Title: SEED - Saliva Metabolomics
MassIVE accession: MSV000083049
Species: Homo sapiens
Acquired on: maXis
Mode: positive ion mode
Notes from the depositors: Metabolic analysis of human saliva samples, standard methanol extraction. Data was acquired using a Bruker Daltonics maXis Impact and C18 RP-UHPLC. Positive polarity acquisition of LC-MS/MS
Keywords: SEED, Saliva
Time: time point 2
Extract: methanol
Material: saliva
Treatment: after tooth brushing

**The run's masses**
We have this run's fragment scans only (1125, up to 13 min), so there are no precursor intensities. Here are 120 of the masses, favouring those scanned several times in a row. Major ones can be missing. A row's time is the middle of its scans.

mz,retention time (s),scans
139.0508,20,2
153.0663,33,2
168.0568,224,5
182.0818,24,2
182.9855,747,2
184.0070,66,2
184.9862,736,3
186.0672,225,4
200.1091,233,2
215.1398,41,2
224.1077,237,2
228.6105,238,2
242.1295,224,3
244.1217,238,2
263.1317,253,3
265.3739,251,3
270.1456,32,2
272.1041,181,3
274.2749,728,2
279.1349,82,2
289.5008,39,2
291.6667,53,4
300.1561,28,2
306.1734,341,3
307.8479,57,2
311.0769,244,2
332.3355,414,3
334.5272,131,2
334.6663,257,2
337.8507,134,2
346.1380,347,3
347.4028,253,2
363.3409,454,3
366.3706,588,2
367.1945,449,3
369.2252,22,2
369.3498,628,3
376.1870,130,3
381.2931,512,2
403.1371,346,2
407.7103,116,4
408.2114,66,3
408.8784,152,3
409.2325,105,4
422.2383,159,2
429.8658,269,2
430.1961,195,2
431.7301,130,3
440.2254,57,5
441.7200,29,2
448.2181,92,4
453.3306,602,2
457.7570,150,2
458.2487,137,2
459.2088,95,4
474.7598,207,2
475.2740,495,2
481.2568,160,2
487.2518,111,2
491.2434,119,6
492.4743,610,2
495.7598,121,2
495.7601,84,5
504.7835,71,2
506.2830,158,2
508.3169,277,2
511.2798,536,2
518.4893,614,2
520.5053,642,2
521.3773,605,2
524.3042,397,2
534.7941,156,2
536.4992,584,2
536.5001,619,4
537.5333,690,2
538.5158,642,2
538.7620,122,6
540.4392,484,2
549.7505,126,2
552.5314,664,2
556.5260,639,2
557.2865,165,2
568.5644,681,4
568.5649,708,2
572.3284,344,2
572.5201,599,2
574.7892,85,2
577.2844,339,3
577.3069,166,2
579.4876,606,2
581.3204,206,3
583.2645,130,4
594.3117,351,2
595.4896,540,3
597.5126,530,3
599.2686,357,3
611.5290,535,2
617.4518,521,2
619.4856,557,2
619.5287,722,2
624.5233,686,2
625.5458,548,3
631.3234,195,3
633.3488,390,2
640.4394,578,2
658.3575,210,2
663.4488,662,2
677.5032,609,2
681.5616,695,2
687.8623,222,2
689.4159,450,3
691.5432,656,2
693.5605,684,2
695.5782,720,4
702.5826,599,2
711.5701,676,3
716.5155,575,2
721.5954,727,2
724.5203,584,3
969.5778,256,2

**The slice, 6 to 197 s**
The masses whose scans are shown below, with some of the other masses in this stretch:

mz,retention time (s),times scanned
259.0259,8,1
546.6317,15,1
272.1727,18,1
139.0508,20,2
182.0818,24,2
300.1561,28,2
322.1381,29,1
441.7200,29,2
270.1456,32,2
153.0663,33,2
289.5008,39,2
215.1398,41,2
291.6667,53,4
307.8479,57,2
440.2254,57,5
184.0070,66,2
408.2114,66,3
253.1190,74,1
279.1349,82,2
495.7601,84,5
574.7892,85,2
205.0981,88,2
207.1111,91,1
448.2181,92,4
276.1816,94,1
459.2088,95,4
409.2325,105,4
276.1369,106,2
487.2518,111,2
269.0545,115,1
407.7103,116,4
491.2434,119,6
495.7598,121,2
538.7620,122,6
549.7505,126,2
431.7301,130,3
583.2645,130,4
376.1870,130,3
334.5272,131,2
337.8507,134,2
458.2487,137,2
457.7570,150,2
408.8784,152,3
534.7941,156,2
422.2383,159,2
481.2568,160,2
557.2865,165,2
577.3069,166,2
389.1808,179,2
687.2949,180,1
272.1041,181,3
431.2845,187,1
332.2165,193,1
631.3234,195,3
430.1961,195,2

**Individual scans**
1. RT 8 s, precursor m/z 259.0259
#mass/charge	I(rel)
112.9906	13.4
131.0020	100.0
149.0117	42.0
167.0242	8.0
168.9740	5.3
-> Reads as metal adduct ion.

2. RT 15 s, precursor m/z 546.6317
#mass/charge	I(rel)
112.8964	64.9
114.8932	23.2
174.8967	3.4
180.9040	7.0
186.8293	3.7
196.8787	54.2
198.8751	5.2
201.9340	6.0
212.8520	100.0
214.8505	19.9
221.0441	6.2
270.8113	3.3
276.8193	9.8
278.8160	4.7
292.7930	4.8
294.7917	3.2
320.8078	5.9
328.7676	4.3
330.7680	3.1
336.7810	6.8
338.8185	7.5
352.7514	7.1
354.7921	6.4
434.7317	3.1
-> Reads as inorganic or metal-containing ion.

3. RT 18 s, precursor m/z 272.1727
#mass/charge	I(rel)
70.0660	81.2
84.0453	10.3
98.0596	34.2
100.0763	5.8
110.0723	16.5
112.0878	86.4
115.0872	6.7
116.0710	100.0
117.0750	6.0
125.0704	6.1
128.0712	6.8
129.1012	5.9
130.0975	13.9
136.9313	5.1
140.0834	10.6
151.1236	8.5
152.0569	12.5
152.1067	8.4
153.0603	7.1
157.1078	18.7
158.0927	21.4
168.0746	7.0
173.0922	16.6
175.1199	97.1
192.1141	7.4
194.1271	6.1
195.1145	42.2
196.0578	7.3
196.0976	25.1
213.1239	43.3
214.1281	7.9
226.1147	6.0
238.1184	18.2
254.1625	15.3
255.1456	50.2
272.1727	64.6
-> Likely formula C11H21N5O3 ([M+H]+, ion C11H22N5O3+). Class: Carboxylic acids and derivatives.
Peak formulas, by exact mass:
  272.1727: C11H22N5O3+ precursor
  255.1456: C11H19N4O3+
  254.1625: C11H20N5O2+
  213.1239: C10H17N2O3+
  195.1145: C10H15N2O2+
  194.1271: C10H16N3O+
  192.1141: C10H14N3O+
  175.1199: C6H15N4O2+
  173.0922: C7H13N2O3+
  158.0927: C6H12N3O2+
  157.1078: C6H13N4O+
  152.1067: C9H14NO+
  151.1236: C9H15N2+
  130.0975: C5H12N3O+
  129.1012: C6H13N2O+
  128.0712: C6H10NO2+
  125.0704: C6H9N2O+
  116.0710: C5H10NO2+
  115.0872: C5H11N2O+
  112.0878: C5H10N3+
  110.0723: C5H8N3+
  100.0763: C5H10NO+
  98.0596: C5H8NO+
  84.0453: C4H6NO+
  70.0660: C4H8N+
Possible structures for C11H21N5O3 [M+H]+ (probability):
  NC(N)=NCCCC(N)C(=O)N1CCCC1C(=O)O 21%
  Prolylarginine, N=C(N)NCCCC(NC(=O)C1CCCN1)C(=O)O 6%
  not listed 73%

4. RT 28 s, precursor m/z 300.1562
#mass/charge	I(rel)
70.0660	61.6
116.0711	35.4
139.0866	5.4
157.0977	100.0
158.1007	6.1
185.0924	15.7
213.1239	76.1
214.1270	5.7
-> [M+H]+ of C13H21N3O5; probably Ser-Pro-Pro, NC(CO)C(=O)N1CCCC1C(=O)N1CCCC1C(=O)O or a near isomer. Class: Polypeptides.
Peak formulas, by exact mass:
  213.1239: C10H17N2O3+
  185.0924: C8H13N2O3+
  157.0977: C7H13N2O2+
  139.0866: C7H11N2O+
  116.0711: C5H10NO2+
  70.0660: C4H8N+

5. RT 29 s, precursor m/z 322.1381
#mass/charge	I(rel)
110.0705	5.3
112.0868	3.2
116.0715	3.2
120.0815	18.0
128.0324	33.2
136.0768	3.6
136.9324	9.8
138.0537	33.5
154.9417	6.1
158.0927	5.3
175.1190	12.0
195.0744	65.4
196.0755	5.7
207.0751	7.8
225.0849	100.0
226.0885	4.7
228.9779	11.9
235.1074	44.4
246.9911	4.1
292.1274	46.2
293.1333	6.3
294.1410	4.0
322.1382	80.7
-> Appears at about the same time as scan 4, and the two masses fit one molecule, C13H21N3O5, as [M+H]+ there and [M+Na]+ here. [M+Na]+ of C13H21N3O5; a weak lead is Ser-Pro-Pro, NC(CO)C(=O)N1CCCC1C(=O)N1CCCC1C(=O)O or something close to it.
Peak formulas, by exact mass:
  322.1382: C13H21N3NaO5+ precursor
  294.1410: C12H21N3NaO4+
  292.1274: C12H19N3NaO4+
  175.1190: C9H16N2Na+
  120.0815: C8H10N+

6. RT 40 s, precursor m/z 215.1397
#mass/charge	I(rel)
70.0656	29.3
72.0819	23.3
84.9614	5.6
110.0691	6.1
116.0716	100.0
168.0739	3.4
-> [M+H]+ of C10H18N2O3; probably Valylproline, CC(C)C(N)C(=O)N1CCCC1C(=O)O or a near isomer. Class: Carboxylic acids and derivatives.
Peak formulas, by exact mass:
  116.0716: C5H10NO2+
  72.0819: C4H10N+
  70.0656: C4H8N+

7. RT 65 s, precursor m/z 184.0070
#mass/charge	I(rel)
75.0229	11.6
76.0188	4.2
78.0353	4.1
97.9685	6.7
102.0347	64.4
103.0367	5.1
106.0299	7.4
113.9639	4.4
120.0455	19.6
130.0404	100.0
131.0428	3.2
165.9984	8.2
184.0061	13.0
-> Composition C7H6NO3S+; not identified further.

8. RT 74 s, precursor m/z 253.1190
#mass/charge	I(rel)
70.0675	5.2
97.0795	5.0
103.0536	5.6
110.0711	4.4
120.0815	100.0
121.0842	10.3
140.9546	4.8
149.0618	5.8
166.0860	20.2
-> [M+H]+ of C12H16N2O4; a weak lead is Ser-phe, NC(CO)C(=O)NC(Cc1ccccc1)C(=O)O or something close to it. Class: Carboxylic acids and derivatives.
Peak formulas, by exact mass:
  166.0860: C9H12NO2+
  120.0815: C8H10N+
  103.0536: C8H7+

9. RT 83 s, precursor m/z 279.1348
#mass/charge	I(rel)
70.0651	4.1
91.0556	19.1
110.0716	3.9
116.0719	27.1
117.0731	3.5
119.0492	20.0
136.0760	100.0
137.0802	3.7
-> [M+H]+ of C14H18N2O4; probably tyrosyl-proline, NC(Cc1ccc(O)cc1)C(=O)N1CCCC1C(=O)O or a near isomer. Class: Carboxylic acids and derivatives.
Peak formulas, by exact mass:
  136.0760: C8H10NO+
  119.0492: C8H7O+
  116.0719: C5H10NO2+
  91.0556: C7H7+
  70.0651: C4H8N+

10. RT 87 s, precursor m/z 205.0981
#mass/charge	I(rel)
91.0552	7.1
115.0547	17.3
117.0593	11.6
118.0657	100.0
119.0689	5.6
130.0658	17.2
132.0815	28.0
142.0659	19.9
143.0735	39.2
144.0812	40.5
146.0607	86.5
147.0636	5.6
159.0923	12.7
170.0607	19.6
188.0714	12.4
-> [M+H]+ of C11H12N2O2, probably Tryptophan, NC(Cc1c[nH]c2ccccc12)C(=O)O. Class: Indoles and derivatives.
Peak formulas, by exact mass:
  188.0714: C11H10NO2+
  170.0607: C11H8NO+
  159.0923: C10H11N2+ tryptophan immonium
  146.0607: C9H8NO+
  144.0812: C10H10N+
  142.0659: C10H8N+
  132.0815: C9H10N+ (*Cc1c[nH]c2ccccc12)
  130.0658: C9H8N+ indolylmethyl (quinolinium)
  118.0657: C8H8N+ (*c1c[nH]c2ccccc12)
  115.0547: C9H7+
  91.0552: C7H7+
Possible structures for C11H12N2O2 [M+H]+ (probability):
  Tryptophan, NC(Cc1c[nH]c2ccccc12)C(=O)O 72%
  not listed 28%

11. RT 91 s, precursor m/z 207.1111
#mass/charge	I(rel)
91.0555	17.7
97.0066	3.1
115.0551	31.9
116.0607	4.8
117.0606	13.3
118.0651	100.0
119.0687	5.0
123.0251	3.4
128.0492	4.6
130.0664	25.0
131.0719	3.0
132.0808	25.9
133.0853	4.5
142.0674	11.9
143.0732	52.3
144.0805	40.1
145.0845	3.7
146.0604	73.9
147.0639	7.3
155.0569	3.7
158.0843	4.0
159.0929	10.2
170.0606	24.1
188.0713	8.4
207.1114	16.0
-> Composition C9H16N2NaO2+; not identified further. This ion alone may not settle the call. Some main peaks are unassigned, so the spectrum may be mixed.

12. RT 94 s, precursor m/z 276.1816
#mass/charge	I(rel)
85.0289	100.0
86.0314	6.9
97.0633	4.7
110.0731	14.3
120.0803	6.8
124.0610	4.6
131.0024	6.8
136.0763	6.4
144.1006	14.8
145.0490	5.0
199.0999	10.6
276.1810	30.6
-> Likely the lipid CAR 6:0;O (C13H25NO5, [M+H]+).
Peak formulas, by exact mass:
  276.1810: C13H26NO5+ precursor
  145.0490: C6H9O4+
  144.1006: C7H14NO2+
  136.0763: C8H10NO+
  124.0610: C3H10NO4+
  120.0803: C8H10N+
  97.0633: C6H9O+
  85.0289: C4H5O2+

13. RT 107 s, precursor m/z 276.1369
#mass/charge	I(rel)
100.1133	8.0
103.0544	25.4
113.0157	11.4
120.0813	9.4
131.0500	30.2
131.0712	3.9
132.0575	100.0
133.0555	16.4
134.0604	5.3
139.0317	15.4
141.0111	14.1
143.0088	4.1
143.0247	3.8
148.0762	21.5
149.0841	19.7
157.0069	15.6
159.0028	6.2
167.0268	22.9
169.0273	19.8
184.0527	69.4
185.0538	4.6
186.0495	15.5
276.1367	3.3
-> Probably not a sample metabolite as such: calcium adduct ion, CaC10H24N2O4+.

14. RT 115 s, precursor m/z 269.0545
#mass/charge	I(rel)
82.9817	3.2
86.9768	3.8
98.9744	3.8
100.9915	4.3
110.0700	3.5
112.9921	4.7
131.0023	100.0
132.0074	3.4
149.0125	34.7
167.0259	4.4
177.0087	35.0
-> Reads as metal adduct ion.

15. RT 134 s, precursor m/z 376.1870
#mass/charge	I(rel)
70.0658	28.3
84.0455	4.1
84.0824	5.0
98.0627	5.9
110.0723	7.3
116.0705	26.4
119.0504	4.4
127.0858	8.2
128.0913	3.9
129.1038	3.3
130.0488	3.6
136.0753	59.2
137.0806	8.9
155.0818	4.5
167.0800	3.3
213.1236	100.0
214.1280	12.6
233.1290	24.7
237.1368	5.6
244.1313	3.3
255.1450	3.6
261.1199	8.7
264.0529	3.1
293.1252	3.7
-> [M+H]+ of C19H25N3O5; probably Tyr-Pro-Pro, NC(Cc1ccc(O)cc1)C(=O)N1CCCC1C(=O)N1CCCC1C(=O)O or a near isomer. Class: Polypeptides.
Peak formulas, by exact mass:
  237.1368: C16H17N2+
  233.1290: C13H17N2O2+
  213.1236: C10H17N2O3+
  155.0818: C7H11N2O2+
  136.0753: C8H10NO+
  127.0858: C6H11N2O+
  119.0504: C8H7O+
  116.0705: C5H10NO2+
  110.0723: C5H8N3+
  84.0824: C5H10N+
  84.0455: C4H6NO+
  70.0658: C4H8N+

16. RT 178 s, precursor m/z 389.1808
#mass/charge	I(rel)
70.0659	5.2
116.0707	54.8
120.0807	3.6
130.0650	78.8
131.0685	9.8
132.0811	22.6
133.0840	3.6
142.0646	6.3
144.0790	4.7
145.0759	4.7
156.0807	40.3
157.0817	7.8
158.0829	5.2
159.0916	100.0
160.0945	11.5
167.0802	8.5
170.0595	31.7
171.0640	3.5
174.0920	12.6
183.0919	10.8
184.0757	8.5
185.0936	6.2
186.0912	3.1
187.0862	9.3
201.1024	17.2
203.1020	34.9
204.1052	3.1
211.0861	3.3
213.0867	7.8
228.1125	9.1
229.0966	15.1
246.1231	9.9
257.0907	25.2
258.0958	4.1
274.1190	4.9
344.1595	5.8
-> [M+H]+ of C19H24N4O5; a weak lead is NC(Cc1c[nH]c2ccccc12)C(=O)NC(CO)C(=O)N1CCCC1C(=O)O or something close to it. Class: Carboxylic acids and derivatives. A better scan would help confirm this.
Peak formulas, by exact mass:
  344.1595: C18H22N3O4+
  274.1190: C14H16N3O3+
  246.1231: C13H16N3O2+
  229.0966: C13H13N2O2+
  228.1125: C13H14N3O+
  213.0867: C9H13N2O4+
  203.1020: C8H15N2O4+
  201.1024: C12H13N2O+
  187.0862: C11H11N2O+
  185.0936: C8H13N2O3+
  184.0757: C12H10NO+
  183.0919: C12H11N2+
  174.0920: C11H12NO+
  170.0595: C11H8NO+
  167.0802: C8H11N2O2+
  159.0916: C10H11N2+
  156.0807: C11H10N+
  145.0759: C9H9N2+
  144.0790: C10H10N+
  142.0646: C10H8N+
  132.0811: C9H10N+
  130.0650: C9H8N+
  116.0707: C5H10NO2+
  70.0659: C4H8N+

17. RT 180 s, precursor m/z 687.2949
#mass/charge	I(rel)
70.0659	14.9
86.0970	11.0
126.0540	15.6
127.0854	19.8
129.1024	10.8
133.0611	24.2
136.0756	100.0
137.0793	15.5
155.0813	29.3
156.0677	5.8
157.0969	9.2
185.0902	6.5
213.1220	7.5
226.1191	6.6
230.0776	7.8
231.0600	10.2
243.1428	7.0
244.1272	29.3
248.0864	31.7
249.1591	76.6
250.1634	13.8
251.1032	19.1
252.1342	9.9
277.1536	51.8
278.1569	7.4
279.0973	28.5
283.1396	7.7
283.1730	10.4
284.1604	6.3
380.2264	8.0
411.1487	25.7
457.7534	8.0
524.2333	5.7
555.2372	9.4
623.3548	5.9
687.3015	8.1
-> Likely formula C32H42N6O11 ([M+H]+, ion C32H43N6O11+). A better scan would help confirm this.
Peak formulas, by exact mass:
  687.3015: C32H43N6O11+ precursor
  284.1604: C13H22N3O4+
  252.1342: C12H18N3O3+
  249.1591: C14H21N2O2+
  230.0776: C8H12N3O5+
  226.1191: C10H16N3O3+
  213.1220: C10H17N2O3+
  157.0969: C7H13N2O2+
  155.0813: C7H11N2O2+
  136.0756: C8H10NO+
  133.0611: C4H9N2O3+
  129.1024: C6H13N2O+
  127.0854: C6H11N2O+
  126.0540: C6H8NO2+
  86.0970: C5H12N+
  70.0659: C4H8N+

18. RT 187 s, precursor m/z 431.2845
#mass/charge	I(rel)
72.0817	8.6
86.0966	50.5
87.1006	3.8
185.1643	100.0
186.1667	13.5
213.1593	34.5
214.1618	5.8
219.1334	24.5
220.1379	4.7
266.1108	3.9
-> Likely formula C20H38N4O6 ([M+H]+, ion C20H39N4O6+). Class: Polypeptides.
Peak formulas, by exact mass:
  219.1334: C9H19N2O4+
  213.1593: C11H21N2O2+
  185.1643: C10H21N2O+
  86.0966: C5H12N+
  72.0817: C4H10N+

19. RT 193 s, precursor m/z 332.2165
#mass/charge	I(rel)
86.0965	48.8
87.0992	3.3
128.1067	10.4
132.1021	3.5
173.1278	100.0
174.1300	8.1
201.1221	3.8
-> Likely formula C15H29N3O5 ([M+H]+, ion C15H30N3O5+). Class: Carboxylic acids and derivatives.
Peak formulas, by exact mass:
  173.1278: C8H17N2O2+
  128.1067: C7H14NO+
  86.0965: C5H12N+
Possible structures for C15H29N3O5 [M+H]+ (probability):
  Ser-Ile-Ile, CCC(C)C(NC(=O)C(NC(=O)C(N)CO)C(C)CC)C(=O)O 16%
  Ser-Ile-Leu, CCC(C)C(NC(=O)C(N)CO)C(=O)NC(CC(C)C)C(=O)O 10%
  Ser-Leu-Leu, CC(C)CC(NC(=O)C(CC(C)C)NC(=O)C(N)CO)C(=O)O 4%
  Ser-Leu-Ile, CCC(C)C(NC(=O)C(CC(C)C)NC(=O)C(N)CO)C(=O)O 4%
  not listed 66%

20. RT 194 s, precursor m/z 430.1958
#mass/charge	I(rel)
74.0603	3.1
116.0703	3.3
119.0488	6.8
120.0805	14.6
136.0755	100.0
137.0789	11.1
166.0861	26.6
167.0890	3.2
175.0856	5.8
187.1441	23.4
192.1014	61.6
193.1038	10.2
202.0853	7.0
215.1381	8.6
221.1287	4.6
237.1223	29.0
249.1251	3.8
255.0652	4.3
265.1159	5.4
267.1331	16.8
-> [M+H]+ of C22H27N3O6; probably Tyr-Thr-Phe, CC(O)C(NC(=O)C(N)Cc1ccc(O)cc1)C(=O)NC(Cc1ccccc1)C(=O)O or a near isomer. Class: Carboxylic acids and derivatives.
Peak formulas, by exact mass:
  267.1331: C13H19N2O4+
  265.1159: C13H17N2O4+
  255.0652: C15H11O4+
  237.1223: C12H17N2O3+
  221.1287: C12H17N2O2+
  215.1381: C10H19N2O3+
  202.0853: C12H12NO2+
  192.1014: C11H14NO2+
  187.1441: C9H19N2O2+
  175.0856: C10H11N2O+
  166.0861: C9H12NO2+
  136.0755: C8H10NO+
  120.0805: C8H10N+
  119.0488: C8H7O+

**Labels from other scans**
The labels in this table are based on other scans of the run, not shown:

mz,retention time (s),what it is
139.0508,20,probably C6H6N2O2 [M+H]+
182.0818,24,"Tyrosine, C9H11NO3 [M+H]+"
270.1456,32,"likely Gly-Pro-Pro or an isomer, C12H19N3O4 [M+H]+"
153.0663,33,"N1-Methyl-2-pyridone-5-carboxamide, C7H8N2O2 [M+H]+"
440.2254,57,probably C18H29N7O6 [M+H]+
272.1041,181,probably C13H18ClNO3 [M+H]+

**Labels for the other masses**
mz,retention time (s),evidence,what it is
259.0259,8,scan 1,probably a metal adduct ion
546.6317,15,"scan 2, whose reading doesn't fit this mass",unlabelled
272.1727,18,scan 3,probably C11H21N5O3 [M+H]+
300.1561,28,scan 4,"likely Ser-Pro-Pro or an isomer, C13H21N3O5 [M+H]+"
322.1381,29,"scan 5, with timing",probably [M+Na]+ of the molecule that gives 300.1561 (likely Ser-Pro-Pro or an isomer)
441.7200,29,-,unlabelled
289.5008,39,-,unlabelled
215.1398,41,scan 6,"likely Valylproline or an isomer, C10H18N2O3 [M+H]+"
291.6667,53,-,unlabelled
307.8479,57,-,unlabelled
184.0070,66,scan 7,probably C7H6NO3S+
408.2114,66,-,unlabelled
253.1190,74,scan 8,"tentatively Ser-phe or an isomer, C12H16N2O4 [M+H]+"
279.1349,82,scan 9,"likely tyrosyl-proline or an isomer, C14H18N2O4 [M+H]+"
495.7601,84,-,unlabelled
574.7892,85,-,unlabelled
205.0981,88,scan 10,"likely Tryptophan, C11H12N2O2 [M+H]+"
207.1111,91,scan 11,probably C9H16N2NaO2+ (the spectrum may be mixed)
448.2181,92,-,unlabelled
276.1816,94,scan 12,"likely CAR 6:0;O, C13H25NO5 [M+H]+"
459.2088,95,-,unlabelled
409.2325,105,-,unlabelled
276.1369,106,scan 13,probably a calcium adduct ion
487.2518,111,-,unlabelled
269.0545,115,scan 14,probably a metal adduct ion
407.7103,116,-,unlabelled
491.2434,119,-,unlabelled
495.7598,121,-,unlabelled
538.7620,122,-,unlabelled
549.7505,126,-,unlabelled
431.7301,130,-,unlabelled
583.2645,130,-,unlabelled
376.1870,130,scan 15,"likely Tyr-Pro-Pro or an isomer, C19H25N3O5 [M+H]+"
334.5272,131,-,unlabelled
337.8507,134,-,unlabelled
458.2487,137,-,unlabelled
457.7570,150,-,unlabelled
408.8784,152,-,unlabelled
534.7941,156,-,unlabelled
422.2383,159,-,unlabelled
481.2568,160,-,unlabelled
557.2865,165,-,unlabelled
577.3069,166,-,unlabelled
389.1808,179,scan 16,"tentatively NC(Cc1c[nH]c2ccccc12)C(=O)NC(CO)C(=O)N1CCCC1C(=O)O or an isomer, C19H24N4O5 [M+H]+"
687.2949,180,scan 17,probably C32H42N6O11 [M+H]+
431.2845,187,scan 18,probably C20H38N4O6 [M+H]+
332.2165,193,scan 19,probably C15H29N3O5 [M+H]+
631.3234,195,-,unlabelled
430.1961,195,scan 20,"likely Tyr-Thr-Phe or an isomer, C22H27N3O6 [M+H]+"

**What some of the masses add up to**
- At 28 s, 2 masses probably come from one molecule, likely Ser-Pro-Pro or an isomer (C13H21N3O5): 300.1561 [M+H]+ and 322.1381 [M+Na]+.